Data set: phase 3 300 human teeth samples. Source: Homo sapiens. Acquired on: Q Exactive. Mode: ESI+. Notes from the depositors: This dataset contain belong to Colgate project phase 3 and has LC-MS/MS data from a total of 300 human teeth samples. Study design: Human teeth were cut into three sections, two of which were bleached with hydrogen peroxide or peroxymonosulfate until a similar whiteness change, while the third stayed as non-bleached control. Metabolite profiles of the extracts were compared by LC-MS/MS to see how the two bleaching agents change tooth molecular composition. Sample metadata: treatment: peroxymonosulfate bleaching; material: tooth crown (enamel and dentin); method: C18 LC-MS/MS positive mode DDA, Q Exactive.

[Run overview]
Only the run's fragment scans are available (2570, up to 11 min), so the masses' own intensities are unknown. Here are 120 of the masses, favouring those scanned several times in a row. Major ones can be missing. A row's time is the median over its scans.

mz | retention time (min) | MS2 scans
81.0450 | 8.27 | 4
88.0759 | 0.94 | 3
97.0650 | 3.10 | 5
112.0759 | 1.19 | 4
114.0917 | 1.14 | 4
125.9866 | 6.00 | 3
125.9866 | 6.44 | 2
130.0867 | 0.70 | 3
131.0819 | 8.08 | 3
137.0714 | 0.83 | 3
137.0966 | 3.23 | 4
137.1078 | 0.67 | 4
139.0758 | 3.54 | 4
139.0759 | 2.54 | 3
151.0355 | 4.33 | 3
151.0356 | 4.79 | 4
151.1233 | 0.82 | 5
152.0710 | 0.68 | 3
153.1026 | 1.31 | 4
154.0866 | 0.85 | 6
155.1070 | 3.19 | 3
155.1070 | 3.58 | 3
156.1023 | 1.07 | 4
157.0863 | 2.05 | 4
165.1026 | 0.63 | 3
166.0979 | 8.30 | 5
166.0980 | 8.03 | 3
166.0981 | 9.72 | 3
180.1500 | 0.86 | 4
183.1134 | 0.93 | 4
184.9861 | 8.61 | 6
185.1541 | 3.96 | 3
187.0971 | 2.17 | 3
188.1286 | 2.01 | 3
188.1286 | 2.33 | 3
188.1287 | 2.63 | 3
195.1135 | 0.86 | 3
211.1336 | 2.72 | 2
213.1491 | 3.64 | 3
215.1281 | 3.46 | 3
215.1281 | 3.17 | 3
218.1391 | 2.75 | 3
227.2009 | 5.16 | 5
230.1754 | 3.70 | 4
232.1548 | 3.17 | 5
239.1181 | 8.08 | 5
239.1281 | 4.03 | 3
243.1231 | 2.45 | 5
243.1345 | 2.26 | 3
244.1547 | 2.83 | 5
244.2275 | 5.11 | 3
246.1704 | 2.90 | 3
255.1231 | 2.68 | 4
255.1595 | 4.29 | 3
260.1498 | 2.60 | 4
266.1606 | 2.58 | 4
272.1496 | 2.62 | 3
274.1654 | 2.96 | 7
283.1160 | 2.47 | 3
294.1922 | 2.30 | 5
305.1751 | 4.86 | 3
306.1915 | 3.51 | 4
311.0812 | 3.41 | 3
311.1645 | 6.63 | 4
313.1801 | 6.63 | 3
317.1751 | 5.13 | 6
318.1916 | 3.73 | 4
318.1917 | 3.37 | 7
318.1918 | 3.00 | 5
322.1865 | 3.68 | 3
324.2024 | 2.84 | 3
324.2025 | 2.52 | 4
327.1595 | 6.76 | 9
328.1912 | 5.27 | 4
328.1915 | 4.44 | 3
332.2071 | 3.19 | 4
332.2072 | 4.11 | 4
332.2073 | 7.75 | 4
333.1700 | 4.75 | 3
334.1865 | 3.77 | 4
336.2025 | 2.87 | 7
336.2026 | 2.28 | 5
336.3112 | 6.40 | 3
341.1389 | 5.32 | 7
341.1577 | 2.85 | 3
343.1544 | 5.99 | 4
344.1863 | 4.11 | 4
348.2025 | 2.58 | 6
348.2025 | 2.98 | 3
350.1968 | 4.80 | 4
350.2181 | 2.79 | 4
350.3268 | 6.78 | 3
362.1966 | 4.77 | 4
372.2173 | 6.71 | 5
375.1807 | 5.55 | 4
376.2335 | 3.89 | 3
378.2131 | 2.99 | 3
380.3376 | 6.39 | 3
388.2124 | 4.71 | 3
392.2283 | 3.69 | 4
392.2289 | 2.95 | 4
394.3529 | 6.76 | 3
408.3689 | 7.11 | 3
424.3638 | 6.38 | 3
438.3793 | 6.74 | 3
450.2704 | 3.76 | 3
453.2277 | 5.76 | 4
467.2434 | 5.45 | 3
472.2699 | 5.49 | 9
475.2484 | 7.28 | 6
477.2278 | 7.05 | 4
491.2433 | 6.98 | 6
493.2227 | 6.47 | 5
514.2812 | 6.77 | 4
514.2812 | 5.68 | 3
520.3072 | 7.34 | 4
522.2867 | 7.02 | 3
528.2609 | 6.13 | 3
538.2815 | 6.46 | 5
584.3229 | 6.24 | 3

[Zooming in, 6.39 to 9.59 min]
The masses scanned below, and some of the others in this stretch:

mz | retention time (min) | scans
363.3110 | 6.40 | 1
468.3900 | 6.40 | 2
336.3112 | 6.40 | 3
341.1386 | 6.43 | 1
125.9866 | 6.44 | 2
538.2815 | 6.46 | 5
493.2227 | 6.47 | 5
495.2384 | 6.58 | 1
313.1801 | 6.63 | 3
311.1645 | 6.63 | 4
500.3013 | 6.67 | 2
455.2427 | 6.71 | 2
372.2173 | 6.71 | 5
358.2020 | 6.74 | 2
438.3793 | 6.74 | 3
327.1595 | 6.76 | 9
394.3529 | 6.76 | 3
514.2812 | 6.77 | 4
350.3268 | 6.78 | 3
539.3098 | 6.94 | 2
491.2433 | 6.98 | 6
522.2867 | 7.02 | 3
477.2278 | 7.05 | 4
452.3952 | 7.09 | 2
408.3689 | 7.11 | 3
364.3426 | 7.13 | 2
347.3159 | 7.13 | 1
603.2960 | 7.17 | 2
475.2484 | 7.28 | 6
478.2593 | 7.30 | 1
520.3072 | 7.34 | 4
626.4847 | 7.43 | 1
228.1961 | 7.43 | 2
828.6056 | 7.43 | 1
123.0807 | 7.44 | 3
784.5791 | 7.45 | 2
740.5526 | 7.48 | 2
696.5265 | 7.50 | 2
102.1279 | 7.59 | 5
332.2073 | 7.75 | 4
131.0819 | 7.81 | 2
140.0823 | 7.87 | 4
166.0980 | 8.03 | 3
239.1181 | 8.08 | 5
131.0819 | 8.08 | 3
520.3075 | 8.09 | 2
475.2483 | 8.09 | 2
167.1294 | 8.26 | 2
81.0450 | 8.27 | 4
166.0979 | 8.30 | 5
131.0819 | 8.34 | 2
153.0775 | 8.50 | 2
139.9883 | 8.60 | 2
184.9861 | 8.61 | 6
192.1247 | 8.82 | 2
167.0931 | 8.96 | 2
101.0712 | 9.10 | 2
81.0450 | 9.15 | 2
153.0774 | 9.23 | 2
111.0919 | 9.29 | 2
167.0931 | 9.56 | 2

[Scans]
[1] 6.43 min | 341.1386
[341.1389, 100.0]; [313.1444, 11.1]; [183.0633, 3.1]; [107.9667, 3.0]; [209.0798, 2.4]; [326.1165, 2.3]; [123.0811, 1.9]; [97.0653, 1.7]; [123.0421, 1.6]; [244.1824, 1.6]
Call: Best ion formula, uncertain: C20H21O5+.
Peak formulas, by exact mass: 97.0653 = C6H9O+ | 313.1444 = C19H21O4+ (loss of CO) | 326.1165 = C19H18O5+• | 341.1389 = C20H21O5+ (precursor)
Ranked candidates for C20H20O5 [M+H]+: 9% Garveatin E, CCC1=C(C)C(=O)c2cc3c(c(O)c2C1=O)C(=O)C(C)=C(O)C3(C)C | 5% CC1=C(C)C2=CC(=O)c3c(O)c4c(c(O)c3C2(C)CC1=O)OCC4C | 3% CC1=C(C=O)CCC2(C)C1=CC(=O)c1c(O)c3c(c(O)c12)OC(C)C3 | 3% COC1=C(C)C(=O)C(C)(C)C(=O)C1=C1C=Cc2c(OC)cccc2O1 | 3% CC1=C(C=O)CCC2(C)C1=CC(=O)c1c(O)c3c(c(O)c12)OCC3C | 77% other

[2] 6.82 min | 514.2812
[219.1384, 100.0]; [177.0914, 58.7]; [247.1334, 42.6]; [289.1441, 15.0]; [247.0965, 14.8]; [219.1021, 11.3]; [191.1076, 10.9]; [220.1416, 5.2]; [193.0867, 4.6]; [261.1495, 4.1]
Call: Best ion formula, uncertain: C29H40NO7+.
Peak formulas, by exact mass: 177.0914 = C11H13O2+ | 191.1076 = C12H15O2+ | 193.0867 = C11H13O3+ | 219.1021 = C13H15O3+ | 219.1384 = C14H19O2+ | 247.0965 = C14H15O4+ | 247.1334 = C15H19O3+ | 261.1495 = C16H21O3+ | 289.1441 = C17H21O4+
Ranked candidates for C29H36O7 [M+NH4]+: 4% CCCc1c(OCCCOc2ccc(C(C)=O)c(O)c2CC2CC2)ccc2c1OC(C(=O)OC)CC2 | 4% C=CCc1c(OCCCOc2ccc3c(c2CCC)OC(C(=O)OC)CC3)ccc(C(C)=O)c1OC | 3% CCCc1c(OCCCOc2ccc(C(C)=O)c(OC)c2CC2CC2)ccc2c1OC(C(=O)O)CC2 | 89% other

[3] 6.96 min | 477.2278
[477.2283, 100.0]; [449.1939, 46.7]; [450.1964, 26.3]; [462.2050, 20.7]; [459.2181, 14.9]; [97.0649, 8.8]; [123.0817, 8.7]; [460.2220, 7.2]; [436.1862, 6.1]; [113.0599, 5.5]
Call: Losses from the precursor: H2O to 459.2181. Small ions: 113.0599 C6H9O2+, 97.0649 C6H9O+. No confident formula. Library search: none.

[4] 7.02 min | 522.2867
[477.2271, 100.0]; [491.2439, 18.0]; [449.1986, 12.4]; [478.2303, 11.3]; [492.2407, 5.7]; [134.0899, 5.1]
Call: Losses from the precursor: CH5N to 491.2439. Formula candidates: C31H40NO6+, score 0.27. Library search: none.

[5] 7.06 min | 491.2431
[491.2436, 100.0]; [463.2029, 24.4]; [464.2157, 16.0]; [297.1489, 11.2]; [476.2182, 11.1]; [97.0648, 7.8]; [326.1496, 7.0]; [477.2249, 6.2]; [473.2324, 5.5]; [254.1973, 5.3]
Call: Losses from the precursor: H2O to 473.2324. Small ions: 97.0648 C6H9O+. No confident formula. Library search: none.

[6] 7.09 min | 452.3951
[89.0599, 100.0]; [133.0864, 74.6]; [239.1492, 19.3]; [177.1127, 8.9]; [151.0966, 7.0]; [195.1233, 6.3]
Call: Likely CCCCCCCCCCCCCCOCCOCCOCCOCCOCCO or a close isomer (C24H50O6, [M+NH4]+).
Peak formulas, by exact mass: 151.0966 = C6H15O4+ | 195.1233 = C8H19O5+ | 239.1492 = C10H23O6+

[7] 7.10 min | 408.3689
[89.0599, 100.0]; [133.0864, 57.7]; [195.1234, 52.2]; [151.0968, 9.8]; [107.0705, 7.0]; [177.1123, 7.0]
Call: Tentatively 2-[2-[2-(2-tetradecoxyethoxy)ethoxy]ethoxy]ethanol, CCCCCCCCCCCCCCOCCOCCOCCOCCO or a related isomer (C22H46O5, [M+NH4]+). Likely class: Organooxygen compounds.
Peak formulas, by exact mass: 107.0705 = C4H11O3+ | 151.0968 = C6H15O4+ | 195.1234 = C8H19O5+

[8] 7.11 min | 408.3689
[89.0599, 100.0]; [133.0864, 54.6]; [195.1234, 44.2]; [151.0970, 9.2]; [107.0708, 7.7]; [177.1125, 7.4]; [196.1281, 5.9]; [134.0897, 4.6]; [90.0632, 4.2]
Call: Tentatively 2-[2-[2-(2-tetradecoxyethoxy)ethoxy]ethoxy]ethanol, CCCCCCCCCCCCCCOCCOCCOCCOCCO or a related isomer (C22H46O5, [M+NH4]+). Likely class: Organooxygen compounds.
Peak formulas, by exact mass: 107.0708 = C4H11O3+ | 151.0970 = C6H15O4+ | 195.1234 = C8H19O5+

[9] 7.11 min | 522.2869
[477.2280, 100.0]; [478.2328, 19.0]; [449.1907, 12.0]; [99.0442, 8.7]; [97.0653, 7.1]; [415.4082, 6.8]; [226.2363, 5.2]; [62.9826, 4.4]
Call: Small ions: 99.0442 C5H7O2+, 97.0653 C6H9O+. Formula candidates: C31H40NO6+, score 0.19. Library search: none.

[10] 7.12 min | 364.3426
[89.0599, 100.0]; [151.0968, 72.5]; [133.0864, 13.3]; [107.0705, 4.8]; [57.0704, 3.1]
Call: Tentatively 2-[2-(2-tetradecoxyethoxy)ethoxy]ethanol, CCCCCCCCCCCCCCOCCOCCOCCO or a related isomer (C20H42O4, [M+NH4]+). Likely class: Organooxygen compounds.
Peak formulas, by exact mass: 107.0705 = C4H11O3+ | 151.0968 = C6H15O4+

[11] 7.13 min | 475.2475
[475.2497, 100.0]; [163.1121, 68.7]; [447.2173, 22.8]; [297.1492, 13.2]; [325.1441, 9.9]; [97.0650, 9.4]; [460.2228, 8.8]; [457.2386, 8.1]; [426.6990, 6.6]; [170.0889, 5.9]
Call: Losses from the precursor: H2O to 457.2386, C2H4 to 447.2173. Small ions: 163.1121 C11H15O+, 97.0650 C6H9O+. Formula candidates: C22H39N2O7S+, score 0.40. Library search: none.

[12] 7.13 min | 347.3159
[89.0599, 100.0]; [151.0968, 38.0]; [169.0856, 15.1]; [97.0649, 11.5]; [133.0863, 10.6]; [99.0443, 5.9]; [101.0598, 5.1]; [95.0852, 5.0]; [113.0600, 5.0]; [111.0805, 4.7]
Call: Appears at about the same time as scan 10, and the two masses fit one molecule, C20H42O4, as [M+NH4]+ there and [M+H]+ here. Tentatively 2-[2-(2-tetradecoxyethoxy)ethoxy]ethanol, CCCCCCCCCCCCCCOCCOCCOCCO or a related isomer (C20H42O4, [M+H]+). Likely class: Organooxygen compounds.
Peak formulas, by exact mass: 95.0852 = C7H11+ | 97.0649 = C6H9O+ | 99.0443 = C5H7O2+ | 101.0598 = C5H9O2+ | 111.0805 = C7H11O+ | 113.0600 = C6H9O2+ | 151.0968 = C6H15O4+

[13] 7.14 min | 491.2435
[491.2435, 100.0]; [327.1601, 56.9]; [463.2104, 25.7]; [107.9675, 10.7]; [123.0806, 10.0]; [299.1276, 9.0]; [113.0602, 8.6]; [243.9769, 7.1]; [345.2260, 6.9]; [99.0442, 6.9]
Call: Small ions: 113.0602 C6H9O2+, 99.0442 C5H7O2+. No confident formula. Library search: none.

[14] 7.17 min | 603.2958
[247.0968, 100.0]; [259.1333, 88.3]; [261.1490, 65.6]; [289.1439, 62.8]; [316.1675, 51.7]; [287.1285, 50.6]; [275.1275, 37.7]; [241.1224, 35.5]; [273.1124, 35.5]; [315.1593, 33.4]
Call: Formula candidates: C36H43O8+, score 0.72. The first would be C36H42O8 as [M+H]+. Under C36H43O8+: peaks explained: 315.1593 C19H23O4+, 289.1439 C17H21O4+, 287.1285 C17H19O4+, 275.1275 C16H19O4+, 273.1124 C16H17O4+, 261.1490 C16H21O3+, 259.1333 C16H19O3+, 247.0968 C14H15O4+, 241.1224 C16H17O2+. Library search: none.

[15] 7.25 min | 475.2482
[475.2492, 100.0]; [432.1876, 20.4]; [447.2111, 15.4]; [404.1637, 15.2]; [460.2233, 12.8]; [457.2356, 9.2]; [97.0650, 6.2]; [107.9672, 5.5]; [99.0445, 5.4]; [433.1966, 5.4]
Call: Small ions: 99.0445 C5H7O2+, 97.0650 C6H9O+. No confident formula. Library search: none.

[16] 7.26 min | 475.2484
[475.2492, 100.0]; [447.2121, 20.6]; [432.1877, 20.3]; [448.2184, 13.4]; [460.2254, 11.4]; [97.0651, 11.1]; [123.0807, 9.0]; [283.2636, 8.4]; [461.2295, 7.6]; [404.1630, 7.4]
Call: Small ions: 97.0651 C6H9O+. No confident formula. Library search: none.

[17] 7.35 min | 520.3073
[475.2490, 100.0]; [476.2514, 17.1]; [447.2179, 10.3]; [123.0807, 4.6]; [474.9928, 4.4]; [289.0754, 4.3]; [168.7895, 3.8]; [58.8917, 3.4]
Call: Losses from the precursor: C2H7N to 475.2490. Formula candidates: C32H42NO5+, score 0.44. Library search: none.

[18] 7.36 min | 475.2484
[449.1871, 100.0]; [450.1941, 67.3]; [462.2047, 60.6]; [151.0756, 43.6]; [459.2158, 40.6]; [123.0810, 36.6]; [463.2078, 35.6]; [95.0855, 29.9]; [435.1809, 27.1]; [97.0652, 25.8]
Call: Small ions: 97.0652 C6H9O+, 95.0855 C7H11+. No confident formula. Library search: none.

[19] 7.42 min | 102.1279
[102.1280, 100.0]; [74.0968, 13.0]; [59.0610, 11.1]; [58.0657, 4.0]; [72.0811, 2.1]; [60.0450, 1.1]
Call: [M+H]+ of C6H15N, probably Triethylamine, CCN(CC)CC. Likely class: Organonitrogen compounds.
Peak formulas, by exact mass: 58.0657 = C3H8N+ (loss of C3H8) | 72.0811 = C4H10N+ (loss of C2H6) | 74.0968 = C4H12N+ (loss of C2H4) | 102.1280 = C6H16N+ (precursor)
Ranked candidates for C6H15N [M+H]+: 72% Triethylamine, CCN(CC)CC | 28% other

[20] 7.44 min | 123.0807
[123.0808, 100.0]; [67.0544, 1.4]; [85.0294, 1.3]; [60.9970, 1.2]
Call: Ion C8H11O+, likely [M+H]+ of C8H10O; structure open.

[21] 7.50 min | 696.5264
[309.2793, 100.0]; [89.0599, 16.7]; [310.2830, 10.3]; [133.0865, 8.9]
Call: Tentatively CCCCCCCCC=CCCCCCCCC(=O)OCCOCCOCCOCCOCCOCCOCCOCCOCCO or a related isomer (C36H70O11, [M+NH4]+). Likely class: Fatty Acyls.
Peak formulas, by exact mass: 89.0599 = C4H9O2+ | 133.0865 = C6H13O3+ | 309.2793 = C20H37O2+

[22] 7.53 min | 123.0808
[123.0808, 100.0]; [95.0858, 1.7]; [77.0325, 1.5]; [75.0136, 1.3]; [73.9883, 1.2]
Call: Ion C8H11O+, likely [M+H]+ of C8H10O; structure open.

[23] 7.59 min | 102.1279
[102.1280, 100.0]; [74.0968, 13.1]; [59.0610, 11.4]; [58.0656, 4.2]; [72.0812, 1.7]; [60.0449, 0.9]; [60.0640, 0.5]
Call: [M+H]+ of C6H15N, probably Triethylamine, CCN(CC)CC. Likely class: Organonitrogen compounds.
Peak formulas, by exact mass: 58.0656 = C3H8N+ (loss of C3H8) | 72.0812 = C4H10N+ (loss of C2H6) | 74.0968 = C4H12N+ (loss of C2H4) | 102.1280 = C6H16N+ (precursor)
Ranked candidates for C6H15N [M+H]+: 79% Triethylamine, CCN(CC)CC | 21% other

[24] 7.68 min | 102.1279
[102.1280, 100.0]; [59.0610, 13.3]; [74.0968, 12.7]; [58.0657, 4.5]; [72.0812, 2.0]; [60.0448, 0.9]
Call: Composition C6H16N+; not identified further. Likely class: Organonitrogen compounds.
Peak formulas, by exact mass: 58.0657 = C3H8N+ (loss of C3H8) | 72.0812 = C4H10N+ (loss of C2H6) | 74.0968 = C4H12N+ (loss of C2H4) | 102.1280 = C6H16N+ (precursor)

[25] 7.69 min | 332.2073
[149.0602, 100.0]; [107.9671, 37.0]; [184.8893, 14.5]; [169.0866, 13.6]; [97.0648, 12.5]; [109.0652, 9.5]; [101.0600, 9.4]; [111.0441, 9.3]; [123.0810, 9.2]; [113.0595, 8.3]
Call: Ion C16H30NO6+, likely [M+NH4]+ of C16H26O6; structure open. A better scan would help confirm this.
Peak formulas, by exact mass: 97.0648 = C6H9O+ | 101.0600 = C5H9O2+ | 109.0652 = C7H9O+ | 111.0441 = C6H7O2+ | 113.0595 = C6H9O2+ | 149.0602 = C9H9O2+ | 169.0866 = C9H13O3+

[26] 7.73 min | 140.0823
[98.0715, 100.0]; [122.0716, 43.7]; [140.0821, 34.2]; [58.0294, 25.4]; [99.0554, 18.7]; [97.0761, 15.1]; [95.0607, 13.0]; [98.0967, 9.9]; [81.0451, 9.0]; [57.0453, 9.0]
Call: Ion C6H10N3O+, likely [M+H]+ of C6H9N3O; structure open.
Peak formulas, by exact mass: 57.0453 = C2H5N2+ (loss of C4H5NO) | 58.0294 = C2H4NO+ (loss of C4H6N2) | 81.0451 = C4H5N2+ (loss of C2H5NO) | 95.0607 = C5H7N2+ (loss of CH3NO) | 97.0761 = C5H9N2+ (loss of HNCO) | 98.0715 = C4H8N3+ (loss of C2H2O) | 99.0554 = C4H7N2O+ (loss of C2H3N) | 122.0716 = C6H8N3+ (loss of H2O) | 140.0821 = C6H10N3O+ (precursor)

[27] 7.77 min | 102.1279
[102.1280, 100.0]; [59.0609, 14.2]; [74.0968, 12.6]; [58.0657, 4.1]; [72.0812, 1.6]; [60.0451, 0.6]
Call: Composition C6H16N+; not identified further. Likely class: Organonitrogen compounds.
Peak formulas, by exact mass: 58.0657 = C3H8N+ (loss of C3H8) | 72.0812 = C4H10N+ (loss of C2H6) | 74.0968 = C4H12N+ (loss of C2H4) | 102.1280 = C6H16N+ (precursor)

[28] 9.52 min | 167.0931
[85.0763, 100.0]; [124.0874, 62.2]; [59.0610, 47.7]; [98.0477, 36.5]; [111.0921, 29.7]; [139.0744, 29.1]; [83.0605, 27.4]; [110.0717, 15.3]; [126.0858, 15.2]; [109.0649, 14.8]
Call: Ion C7H11N4O+, likely [M+H]+ of C7H10N4O; structure open. A better scan would help confirm this.
Peak formulas, by exact mass: 59.0610 = C2H7N2+ | 83.0605 = C4H7N2+ (loss of C3H4N2O) | 85.0763 = C4H9N2+ (loss of C3H2N2O) | 110.0717 = C5H8N3+ (loss of C2H3NO) | 111.0921 = C6H11N2+ (loss of CN2O) | 124.0874 = C6H10N3+ (loss of HNCO) | 139.0744 = C6H9N3O+•
Ranked candidates for C7H10N4O [M+H]+: 6% CC(=O)Nc1nc(C)nc(C)n1 (in silico) | 5% CC(=O)Nc1nnc(C)c(C)n1 (in silico) | 4% N-[6-(methylamino)pyrimidin-4-yl]acetamide, CNc1cc(NC(C)=O)ncn1 | 85% other

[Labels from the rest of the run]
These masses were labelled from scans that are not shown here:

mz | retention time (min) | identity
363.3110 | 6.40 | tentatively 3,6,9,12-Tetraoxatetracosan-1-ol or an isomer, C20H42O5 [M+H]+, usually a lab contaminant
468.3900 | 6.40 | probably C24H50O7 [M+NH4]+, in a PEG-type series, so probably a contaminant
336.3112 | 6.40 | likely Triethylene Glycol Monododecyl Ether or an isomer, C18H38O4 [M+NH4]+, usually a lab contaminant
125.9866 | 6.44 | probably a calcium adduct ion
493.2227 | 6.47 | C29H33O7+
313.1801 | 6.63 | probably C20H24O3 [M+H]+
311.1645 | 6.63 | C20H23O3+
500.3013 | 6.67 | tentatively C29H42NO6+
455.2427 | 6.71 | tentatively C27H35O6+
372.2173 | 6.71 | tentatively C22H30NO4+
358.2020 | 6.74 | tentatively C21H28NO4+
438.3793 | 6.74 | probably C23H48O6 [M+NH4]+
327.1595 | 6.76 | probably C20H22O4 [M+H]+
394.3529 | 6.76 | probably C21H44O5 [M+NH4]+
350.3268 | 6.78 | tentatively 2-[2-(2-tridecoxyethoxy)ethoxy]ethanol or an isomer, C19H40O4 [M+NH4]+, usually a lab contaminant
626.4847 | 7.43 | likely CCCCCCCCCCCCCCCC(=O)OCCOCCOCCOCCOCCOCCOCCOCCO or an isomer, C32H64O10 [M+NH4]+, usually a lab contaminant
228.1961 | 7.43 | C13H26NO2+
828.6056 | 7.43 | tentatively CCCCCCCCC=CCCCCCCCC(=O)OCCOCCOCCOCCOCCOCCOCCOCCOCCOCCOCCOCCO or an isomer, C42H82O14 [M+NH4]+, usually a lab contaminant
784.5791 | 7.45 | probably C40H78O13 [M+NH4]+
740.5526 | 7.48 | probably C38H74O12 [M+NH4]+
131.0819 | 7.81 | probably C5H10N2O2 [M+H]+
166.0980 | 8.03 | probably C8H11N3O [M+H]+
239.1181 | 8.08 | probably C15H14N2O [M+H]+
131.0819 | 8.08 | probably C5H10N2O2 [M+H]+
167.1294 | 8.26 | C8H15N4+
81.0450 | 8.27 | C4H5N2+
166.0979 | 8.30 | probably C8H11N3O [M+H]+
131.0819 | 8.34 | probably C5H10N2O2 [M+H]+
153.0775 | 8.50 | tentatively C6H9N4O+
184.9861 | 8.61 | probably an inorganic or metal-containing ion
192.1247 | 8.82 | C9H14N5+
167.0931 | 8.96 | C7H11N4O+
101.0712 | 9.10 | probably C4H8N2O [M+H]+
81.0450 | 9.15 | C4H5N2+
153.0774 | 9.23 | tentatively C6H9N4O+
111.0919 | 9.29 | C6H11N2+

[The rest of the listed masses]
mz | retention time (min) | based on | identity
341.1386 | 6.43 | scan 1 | tentatively C20H21O5+
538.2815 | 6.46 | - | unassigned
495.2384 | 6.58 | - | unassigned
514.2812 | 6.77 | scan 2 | tentatively C29H40NO7+
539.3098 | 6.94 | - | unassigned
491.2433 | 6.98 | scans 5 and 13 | unassigned
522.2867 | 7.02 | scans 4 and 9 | unassigned
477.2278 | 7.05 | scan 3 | unassigned
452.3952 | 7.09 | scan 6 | likely CCCCCCCCCCCCCCOCCOCCOCCOCCOCCO or an isomer, C24H50O6 [M+NH4]+, usually a lab contaminant
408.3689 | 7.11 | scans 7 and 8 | tentatively 2-[2-[2-(2-tetradecoxyethoxy)ethoxy]ethoxy]ethanol or an isomer, C22H46O5 [M+NH4]+, usually a lab contaminant
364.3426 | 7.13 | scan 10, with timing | probably [M+NH4]+ of the molecule that gives 347.3159 (tentatively 2-[2-(2-tetradecoxyethoxy)ethoxy]ethanol or an isomer), usually a lab contaminant
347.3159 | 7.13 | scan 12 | tentatively 2-[2-(2-tetradecoxyethoxy)ethoxy]ethanol or an isomer, C20H42O4 [M+H]+, usually a lab contaminant
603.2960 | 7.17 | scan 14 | unassigned
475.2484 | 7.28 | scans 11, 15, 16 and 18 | unassigned
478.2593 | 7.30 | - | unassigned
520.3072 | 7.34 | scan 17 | unassigned
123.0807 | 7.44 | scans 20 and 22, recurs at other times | probably C8H10O [M+H]+ (perhaps background, or a peak's tail)
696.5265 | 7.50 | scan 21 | tentatively CCCCCCCCC=CCCCCCCCC(=O)OCCOCCOCCOCCOCCOCCOCCOCCOCCO or an isomer, C36H70O11 [M+NH4]+, usually a lab contaminant
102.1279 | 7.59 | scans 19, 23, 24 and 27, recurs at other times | likely Triethylamine, C6H15N [M+H]+, usually a lab contaminant (perhaps background, or a peak's tail)
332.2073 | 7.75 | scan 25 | probably C16H26O6 [M+NH4]+
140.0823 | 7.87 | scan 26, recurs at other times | probably C6H9N3O [M+H]+ (perhaps background, or a peak's tail)
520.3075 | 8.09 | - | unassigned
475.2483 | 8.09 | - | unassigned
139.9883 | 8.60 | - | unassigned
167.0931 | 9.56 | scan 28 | probably C7H10N4O [M+H]+

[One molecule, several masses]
- At 7.13 min, 2 masses probably come from one molecule, tentatively 2-[2-(2-tetradecoxyethoxy)ethoxy]ethanol or an isomer (C20H42O4), usually a lab contaminant: 347.3159 [M+H]+ and 364.3426 [M+NH4]+.